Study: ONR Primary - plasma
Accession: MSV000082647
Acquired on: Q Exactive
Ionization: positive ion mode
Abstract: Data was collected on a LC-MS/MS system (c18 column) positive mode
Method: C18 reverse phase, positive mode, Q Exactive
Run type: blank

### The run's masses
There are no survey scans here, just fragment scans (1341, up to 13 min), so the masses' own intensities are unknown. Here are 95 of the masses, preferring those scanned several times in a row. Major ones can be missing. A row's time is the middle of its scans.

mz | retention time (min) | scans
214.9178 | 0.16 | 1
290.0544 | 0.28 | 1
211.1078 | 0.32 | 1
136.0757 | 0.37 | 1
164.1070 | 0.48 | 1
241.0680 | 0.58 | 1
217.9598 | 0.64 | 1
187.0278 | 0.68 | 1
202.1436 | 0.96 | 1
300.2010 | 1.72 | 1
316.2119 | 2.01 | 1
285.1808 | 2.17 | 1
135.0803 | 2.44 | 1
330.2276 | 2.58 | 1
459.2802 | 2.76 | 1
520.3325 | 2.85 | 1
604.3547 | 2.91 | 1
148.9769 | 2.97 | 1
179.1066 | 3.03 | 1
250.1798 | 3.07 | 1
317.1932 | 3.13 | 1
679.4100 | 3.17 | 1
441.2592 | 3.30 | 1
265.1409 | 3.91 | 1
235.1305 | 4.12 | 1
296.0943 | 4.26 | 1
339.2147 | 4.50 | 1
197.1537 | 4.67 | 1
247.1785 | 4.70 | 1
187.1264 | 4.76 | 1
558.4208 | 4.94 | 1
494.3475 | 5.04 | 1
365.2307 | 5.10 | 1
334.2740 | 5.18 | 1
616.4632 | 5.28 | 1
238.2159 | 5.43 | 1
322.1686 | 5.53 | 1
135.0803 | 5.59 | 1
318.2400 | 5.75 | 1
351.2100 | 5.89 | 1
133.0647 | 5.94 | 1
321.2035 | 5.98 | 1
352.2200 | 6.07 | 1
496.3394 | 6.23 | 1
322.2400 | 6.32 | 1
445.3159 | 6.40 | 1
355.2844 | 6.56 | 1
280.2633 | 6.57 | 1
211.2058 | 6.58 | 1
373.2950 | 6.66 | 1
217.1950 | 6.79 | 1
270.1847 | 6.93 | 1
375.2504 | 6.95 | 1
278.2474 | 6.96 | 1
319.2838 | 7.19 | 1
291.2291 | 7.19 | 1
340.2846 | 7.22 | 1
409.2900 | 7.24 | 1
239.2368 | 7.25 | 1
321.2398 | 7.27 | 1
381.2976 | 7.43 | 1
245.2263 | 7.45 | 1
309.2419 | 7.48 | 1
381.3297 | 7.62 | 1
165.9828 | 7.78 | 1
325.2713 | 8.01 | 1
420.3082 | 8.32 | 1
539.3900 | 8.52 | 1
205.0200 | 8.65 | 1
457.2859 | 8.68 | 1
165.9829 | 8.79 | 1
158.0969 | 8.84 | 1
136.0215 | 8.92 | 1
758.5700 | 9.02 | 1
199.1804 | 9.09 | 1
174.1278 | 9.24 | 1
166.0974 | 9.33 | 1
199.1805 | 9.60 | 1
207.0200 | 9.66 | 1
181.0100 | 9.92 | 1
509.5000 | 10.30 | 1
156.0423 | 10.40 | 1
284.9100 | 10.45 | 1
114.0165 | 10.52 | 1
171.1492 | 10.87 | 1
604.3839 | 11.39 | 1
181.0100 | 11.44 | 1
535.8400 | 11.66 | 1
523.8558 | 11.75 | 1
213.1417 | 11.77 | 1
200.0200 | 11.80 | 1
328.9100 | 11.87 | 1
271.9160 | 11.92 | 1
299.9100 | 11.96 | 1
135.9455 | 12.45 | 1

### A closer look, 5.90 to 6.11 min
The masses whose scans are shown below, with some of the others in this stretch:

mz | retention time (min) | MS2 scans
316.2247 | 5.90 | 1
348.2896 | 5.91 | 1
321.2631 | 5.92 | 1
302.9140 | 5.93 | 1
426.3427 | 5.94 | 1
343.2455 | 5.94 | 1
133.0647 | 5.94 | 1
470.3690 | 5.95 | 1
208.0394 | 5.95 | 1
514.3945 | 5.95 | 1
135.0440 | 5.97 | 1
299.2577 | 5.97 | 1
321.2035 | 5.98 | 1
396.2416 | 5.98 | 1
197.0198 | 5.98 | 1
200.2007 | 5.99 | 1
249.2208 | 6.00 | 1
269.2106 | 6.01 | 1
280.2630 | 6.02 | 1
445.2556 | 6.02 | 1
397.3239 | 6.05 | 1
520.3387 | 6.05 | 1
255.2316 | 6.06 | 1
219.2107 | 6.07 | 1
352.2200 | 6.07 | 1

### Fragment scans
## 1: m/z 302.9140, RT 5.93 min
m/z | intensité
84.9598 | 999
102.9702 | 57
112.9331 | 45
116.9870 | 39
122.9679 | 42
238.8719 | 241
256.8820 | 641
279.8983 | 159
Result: Reads as inorganic or metal-containing ion.

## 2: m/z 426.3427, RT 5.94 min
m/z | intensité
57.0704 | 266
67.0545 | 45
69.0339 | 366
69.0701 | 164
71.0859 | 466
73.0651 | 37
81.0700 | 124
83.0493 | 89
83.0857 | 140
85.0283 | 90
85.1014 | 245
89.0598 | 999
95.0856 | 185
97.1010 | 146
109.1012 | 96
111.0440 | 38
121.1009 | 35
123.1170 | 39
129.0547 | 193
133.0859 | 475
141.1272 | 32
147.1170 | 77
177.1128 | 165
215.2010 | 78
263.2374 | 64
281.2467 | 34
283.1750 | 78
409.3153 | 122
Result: Tentatively CCCCCCCCCOCCOCCOCCOCCOCCOCCO or a related isomer (C21H44O7, [M+NH4]+).
Peaks:
409.3153 = C21H45O7+ (loss of NH3)
283.1750 = C12H27O7+
263.2374 = C18H31O+
215.2010 = C13H27O2+
177.1128 = C8H17O4+
147.1170 = C11H15+
133.0859 = C6H13O3+
129.0547 = C6H9O3+
109.1012 = C8H13+
97.1010 = C7H13+
95.0856 = C7H11+
89.0598 = C4H9O2+
85.1014 = C6H13+
85.0283 = C4H5O2+
83.0857 = C6H11+
83.0493 = C5H7O+
81.0700 = C6H9+
71.0859 = C5H11+
69.0701 = C5H9+
69.0339 = C4H5O+
67.0545 = C5H7+
57.0704 = C4H9+
Possible structures for C21H44O7 [M+NH4]+ (probability):
0.41 CCCCCCCCCOCCOCCOCCOCCOCCOCCO
0.03 CCC(C)CCCCCOCCOCCOCCOCCOCCOCCO (in silico)
0.56 none of these

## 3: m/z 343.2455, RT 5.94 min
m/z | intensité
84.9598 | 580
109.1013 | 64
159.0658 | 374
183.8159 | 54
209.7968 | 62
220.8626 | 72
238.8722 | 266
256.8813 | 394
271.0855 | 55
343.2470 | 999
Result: Tentative composition C17H36NaO5+. Another ion of the same compound would help confirm this.

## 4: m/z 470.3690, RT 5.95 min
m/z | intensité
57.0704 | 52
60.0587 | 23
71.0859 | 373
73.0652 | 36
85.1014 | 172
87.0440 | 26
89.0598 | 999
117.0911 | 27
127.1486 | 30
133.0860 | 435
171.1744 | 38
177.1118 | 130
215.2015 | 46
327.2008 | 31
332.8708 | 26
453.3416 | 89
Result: Tentatively CCCCCCCCCOCCOCCOCCOCCOCCOCCOCCO or a related isomer (C23H48O8, [M+NH4]+).
Peaks:
453.3416 = C23H49O8+ (loss of NH3)
215.2015 = C13H27O2+
177.1118 = C8H17O4+
133.0860 = C6H13O3+
89.0598 = C4H9O2+
85.1014 = C6H13+
71.0859 = C5H11+
57.0704 = C4H9+
Possible structures for C23H48O8 [M+NH4]+ (probability):
0.41 CCCCCCCCCOCCOCCOCCOCCOCCOCCOCCO
0.03 CCC(C)CCCCCOCCOCCOCCOCCOCCOCCOCCO (in silico)
0.03 CC(C)CCCCCCOCCOCCOCCOCCOCCOCCOCCO (in silico)
0.53 none of these

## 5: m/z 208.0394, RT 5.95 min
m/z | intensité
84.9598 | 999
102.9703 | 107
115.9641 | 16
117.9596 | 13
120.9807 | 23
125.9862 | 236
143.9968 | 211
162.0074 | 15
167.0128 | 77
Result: Reads as calcium adduct ion (CaC7H10N3O2+).

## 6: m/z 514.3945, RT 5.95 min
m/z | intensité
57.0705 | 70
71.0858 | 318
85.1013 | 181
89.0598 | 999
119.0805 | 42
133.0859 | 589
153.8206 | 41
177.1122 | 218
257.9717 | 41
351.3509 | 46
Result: Likely formula C25H52O9 ([M+NH4]+, ion C25H56NO9+).
Peaks:
177.1122 = C8H17O4+
133.0859 = C6H13O3+
89.0598 = C4H9O2+
85.1013 = C6H13+
71.0858 = C5H11+
57.0705 = C4H9+
Possible structures for C25H52O9 [M+NH4]+ (probability):
0.46 CCCCCCCCCOCCOCCOCCOCCOCCOCCOCCOCCO
0.03 CC(C)CCCCCCOCCOCCOCCOCCOCCOCCOCCOCCO (in silico)
0.51 none of these

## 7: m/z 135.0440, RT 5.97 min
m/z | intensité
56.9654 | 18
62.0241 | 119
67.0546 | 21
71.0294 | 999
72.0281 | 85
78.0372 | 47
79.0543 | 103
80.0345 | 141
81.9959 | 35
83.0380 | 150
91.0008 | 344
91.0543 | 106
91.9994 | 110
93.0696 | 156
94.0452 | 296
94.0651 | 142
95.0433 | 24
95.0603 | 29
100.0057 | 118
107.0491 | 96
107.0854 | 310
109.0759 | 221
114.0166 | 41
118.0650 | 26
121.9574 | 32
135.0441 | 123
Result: Tentative composition C8H7O2+. Much of the strong signal is not assigned to this ion.

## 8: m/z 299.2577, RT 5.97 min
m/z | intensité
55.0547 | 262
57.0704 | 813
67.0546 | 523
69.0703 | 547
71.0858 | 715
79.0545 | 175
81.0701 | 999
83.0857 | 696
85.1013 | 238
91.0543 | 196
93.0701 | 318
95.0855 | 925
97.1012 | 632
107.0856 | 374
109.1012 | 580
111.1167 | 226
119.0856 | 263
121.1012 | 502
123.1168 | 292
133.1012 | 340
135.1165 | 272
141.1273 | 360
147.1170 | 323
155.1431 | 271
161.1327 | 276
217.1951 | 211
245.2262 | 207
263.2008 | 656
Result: The ion is C18H35O3+.
Peaks:
245.2262 = C18H29+ (loss of 3 H2O)
217.1951 = C16H25+
161.1327 = C12H17+
155.1431 = C10H19O+
147.1170 = C11H15+
141.1273 = C9H17O+
135.1165 = C10H15+
133.1012 = C10H13+
123.1168 = C9H15+
121.1012 = C9H13+
119.0856 = C9H11+
111.1167 = C8H15+
109.1012 = C8H13+
107.0856 = C8H11+
97.1012 = C7H13+
95.0855 = C7H11+
93.0701 = C7H9+
91.0543 = C7H7+
85.1013 = C6H13+
83.0857 = C6H11+
81.0701 = C6H9+
79.0545 = C6H7+
71.0858 = C5H11+
69.0703 = C5H9+
67.0546 = C5H7+
57.0704 = C4H9+
55.0547 = C4H7+

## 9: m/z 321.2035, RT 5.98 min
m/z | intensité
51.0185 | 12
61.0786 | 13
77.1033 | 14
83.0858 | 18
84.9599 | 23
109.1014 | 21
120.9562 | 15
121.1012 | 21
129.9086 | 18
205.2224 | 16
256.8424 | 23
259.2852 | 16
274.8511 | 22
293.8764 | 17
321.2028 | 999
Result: Tentative composition C17H30NaO4+. Another ion of the same compound would help confirm this.

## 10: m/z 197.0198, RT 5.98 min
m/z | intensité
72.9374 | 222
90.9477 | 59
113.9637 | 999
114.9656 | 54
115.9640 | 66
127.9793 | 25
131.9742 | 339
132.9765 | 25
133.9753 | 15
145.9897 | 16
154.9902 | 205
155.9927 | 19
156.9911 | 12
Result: Reads as inorganic or metal-containing ion.

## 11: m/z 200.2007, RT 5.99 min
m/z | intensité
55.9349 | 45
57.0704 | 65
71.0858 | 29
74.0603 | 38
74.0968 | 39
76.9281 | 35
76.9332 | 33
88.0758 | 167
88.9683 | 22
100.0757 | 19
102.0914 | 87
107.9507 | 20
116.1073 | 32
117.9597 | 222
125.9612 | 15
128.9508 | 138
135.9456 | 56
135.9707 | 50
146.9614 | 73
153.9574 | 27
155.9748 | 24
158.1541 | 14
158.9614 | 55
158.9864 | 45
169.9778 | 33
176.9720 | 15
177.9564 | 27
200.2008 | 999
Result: The ion is C12H26NO+.

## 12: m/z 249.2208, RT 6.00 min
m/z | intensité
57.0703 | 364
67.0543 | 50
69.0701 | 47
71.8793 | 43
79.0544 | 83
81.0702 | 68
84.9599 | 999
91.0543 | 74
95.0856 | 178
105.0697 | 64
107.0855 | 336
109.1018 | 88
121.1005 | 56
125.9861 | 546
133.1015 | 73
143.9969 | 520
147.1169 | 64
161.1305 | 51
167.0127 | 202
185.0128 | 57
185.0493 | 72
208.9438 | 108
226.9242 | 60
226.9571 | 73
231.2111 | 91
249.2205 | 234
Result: The ion is C17H29O+. Much of the strong signal is not assigned to this ion.

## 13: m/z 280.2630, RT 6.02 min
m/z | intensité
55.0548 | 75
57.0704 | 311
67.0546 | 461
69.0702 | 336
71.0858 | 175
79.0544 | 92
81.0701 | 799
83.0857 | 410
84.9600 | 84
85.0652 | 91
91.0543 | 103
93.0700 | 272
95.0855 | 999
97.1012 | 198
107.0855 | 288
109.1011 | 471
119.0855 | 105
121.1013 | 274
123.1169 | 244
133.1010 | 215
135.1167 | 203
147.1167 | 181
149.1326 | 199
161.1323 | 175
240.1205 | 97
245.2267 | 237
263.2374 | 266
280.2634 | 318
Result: The ion is C18H34NO+.
Peaks:
280.2634 = C18H34NO+ precursor
263.2374 = C18H31O+ (loss of NH3)
245.2267 = C18H29+ (loss of H2O + NH3)
149.1326 = C11H17+
147.1167 = C11H15+
135.1167 = C10H15+
133.1010 = C10H13+
123.1169 = C9H15+
121.1013 = C9H13+
119.0855 = C9H11+
109.1011 = C8H13+
107.0855 = C8H11+
97.1012 = C7H13+
95.0855 = C7H11+
93.0700 = C7H9+
91.0543 = C7H7+
85.0652 = C5H9O+
83.0857 = C6H11+
81.0701 = C6H9+
79.0544 = C6H7+
71.0858 = C5H11+
69.0702 = C5H9+
67.0546 = C5H7+
57.0704 = C4H9+
55.0548 = C4H7+

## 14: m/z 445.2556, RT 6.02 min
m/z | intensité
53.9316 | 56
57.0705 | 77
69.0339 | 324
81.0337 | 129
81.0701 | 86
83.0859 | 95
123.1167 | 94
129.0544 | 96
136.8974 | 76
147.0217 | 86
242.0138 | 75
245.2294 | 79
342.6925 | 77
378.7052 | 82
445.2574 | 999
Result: Tentative composition C24H38NaO6+.
Peaks:
445.2574 = C24H38NaO6+ precursor
129.0544 = C6H9O3+
123.1167 = C9H15+
83.0859 = C6H11+
81.0701 = C6H9+
81.0337 = C5H5O+
69.0339 = C4H5O+
57.0705 = C4H9+

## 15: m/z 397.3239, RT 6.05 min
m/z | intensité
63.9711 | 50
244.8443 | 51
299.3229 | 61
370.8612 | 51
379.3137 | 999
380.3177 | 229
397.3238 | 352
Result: Formula candidates: C23H45N2OS+, score 0.11. Neutral losses: H2O to 379.3137.

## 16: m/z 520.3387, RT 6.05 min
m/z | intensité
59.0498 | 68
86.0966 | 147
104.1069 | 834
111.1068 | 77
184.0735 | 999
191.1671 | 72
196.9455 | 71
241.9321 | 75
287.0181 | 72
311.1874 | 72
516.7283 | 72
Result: Lipid: LPC 18:2 (C26H50NO7P, [M+H]+).
Peaks:
184.0735 = C5H15NO4P+
104.1069 = C5H14NO+
86.0966 = C5H12N+
59.0498 = C3H7O+

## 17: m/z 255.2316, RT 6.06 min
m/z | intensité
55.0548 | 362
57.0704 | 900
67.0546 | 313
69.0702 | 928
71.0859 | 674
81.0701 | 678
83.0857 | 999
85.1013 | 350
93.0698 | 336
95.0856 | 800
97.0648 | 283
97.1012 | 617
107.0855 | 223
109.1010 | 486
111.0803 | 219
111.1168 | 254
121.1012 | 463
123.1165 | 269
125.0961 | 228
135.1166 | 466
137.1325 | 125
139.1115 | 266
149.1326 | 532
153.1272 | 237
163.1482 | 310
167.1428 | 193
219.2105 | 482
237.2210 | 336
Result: The ion is C16H31O2+.
Peaks:
237.2210 = C16H29O+ (loss of H2O)
219.2105 = C16H27+ (loss of 2 H2O)
167.1428 = C11H19O+ (loss of C5H12O)
153.1272 = C10H17O+
139.1115 = C9H15O+
137.1325 = C10H17+
135.1166 = C10H15+
125.0961 = C8H13O+
123.1165 = C9H15+
121.1012 = C9H13+
111.1168 = C8H15+
111.0803 = C7H11O+
109.1010 = C8H13+
107.0855 = C8H11+
97.1012 = C7H13+
97.0648 = C6H9O+
95.0856 = C7H11+
93.0698 = C7H9+
85.1013 = C6H13+
83.0857 = C6H11+
81.0701 = C6H9+
71.0859 = C5H11+
69.0702 = C5H9+
67.0546 = C5H7+
57.0704 = C4H9+
55.0548 = C4H7+

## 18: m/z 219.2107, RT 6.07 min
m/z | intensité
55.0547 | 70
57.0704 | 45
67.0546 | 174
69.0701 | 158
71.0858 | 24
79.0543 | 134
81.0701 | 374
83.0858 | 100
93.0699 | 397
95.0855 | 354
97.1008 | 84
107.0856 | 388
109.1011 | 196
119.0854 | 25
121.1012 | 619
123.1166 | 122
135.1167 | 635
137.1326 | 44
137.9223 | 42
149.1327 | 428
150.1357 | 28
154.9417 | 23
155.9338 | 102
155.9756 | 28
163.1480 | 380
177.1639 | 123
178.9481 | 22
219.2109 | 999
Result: The ion is C16H27+.
Peaks:
219.2109 = C16H27+ precursor
177.1639 = C13H21+ (loss of C3H6)
163.1480 = C12H19+ (loss of C4H8)
149.1327 = C11H17+ (loss of C5H10)
137.1326 = C10H17+ (loss of C6H10)
135.1167 = C10H15+ (loss of C6H12)
123.1166 = C9H15+ (loss of C7H12)
121.1012 = C9H13+ (loss of C7H14)
109.1011 = C8H13+
107.0856 = C8H11+
97.1008 = C7H13+
95.0855 = C7H11+
93.0699 = C7H9+
83.0858 = C6H11+
81.0701 = C6H9+
79.0543 = C6H7+
69.0701 = C5H9+
67.0546 = C5H7+
57.0704 = C4H9+
55.0547 = C4H7+

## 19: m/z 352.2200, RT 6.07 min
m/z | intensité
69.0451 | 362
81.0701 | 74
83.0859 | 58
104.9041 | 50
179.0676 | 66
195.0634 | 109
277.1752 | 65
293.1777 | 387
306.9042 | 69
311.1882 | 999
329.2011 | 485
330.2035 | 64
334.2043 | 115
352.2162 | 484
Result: Low-mass fragments fit 83.0859 C6H11+, 81.0701 C6H9+, 69.0451 C3H5N2+.

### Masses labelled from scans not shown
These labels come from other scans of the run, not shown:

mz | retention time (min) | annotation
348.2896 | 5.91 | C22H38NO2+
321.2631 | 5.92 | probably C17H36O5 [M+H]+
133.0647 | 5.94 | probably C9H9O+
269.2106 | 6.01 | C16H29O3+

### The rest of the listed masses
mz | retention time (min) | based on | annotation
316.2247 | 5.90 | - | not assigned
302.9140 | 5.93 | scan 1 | probably an inorganic or metal-containing ion
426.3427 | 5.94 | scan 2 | tentatively CCCCCCCCCOCCOCCOCCOCCOCCOCCO or an isomer, C21H44O7 [M+NH4]+, usually a lab contaminant
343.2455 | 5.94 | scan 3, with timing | probably [M+Na]+ of the molecule that gives 321.2631 (C17H36O5)
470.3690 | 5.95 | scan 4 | tentatively CCCCCCCCCOCCOCCOCCOCCOCCOCCOCCO or an isomer, C23H48O8 [M+NH4]+, usually a lab contaminant
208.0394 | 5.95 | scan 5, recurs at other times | probably a calcium adduct ion (perhaps background, or a peak's tail)
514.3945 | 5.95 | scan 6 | probably C25H52O9 [M+NH4]+
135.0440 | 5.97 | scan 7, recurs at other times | tentatively C8H7O2+ (the spectrum may be mixed) (perhaps background, or a peak's tail)
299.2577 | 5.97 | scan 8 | C18H35O3+
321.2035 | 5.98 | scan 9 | tentatively C17H30NaO4+
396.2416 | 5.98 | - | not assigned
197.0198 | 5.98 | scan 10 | probably an inorganic or metal-containing ion
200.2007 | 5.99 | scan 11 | probably C12H26NO+
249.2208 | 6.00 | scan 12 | probably C17H29O+ (the spectrum may be mixed)
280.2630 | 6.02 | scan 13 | C18H34NO+
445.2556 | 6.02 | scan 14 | tentatively C24H38NaO6+
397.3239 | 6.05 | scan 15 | not assigned
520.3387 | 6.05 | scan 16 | LPC 18:2, C26H50NO7P [M+H]+
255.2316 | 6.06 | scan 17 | C16H31O2+
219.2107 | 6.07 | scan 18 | C16H27+
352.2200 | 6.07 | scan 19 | not assigned

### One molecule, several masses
- At 5.92 min, 2 masses probably come from one molecule, C17H36O5: 321.2631 [M+H]+ and 343.2455 [M+Na]+.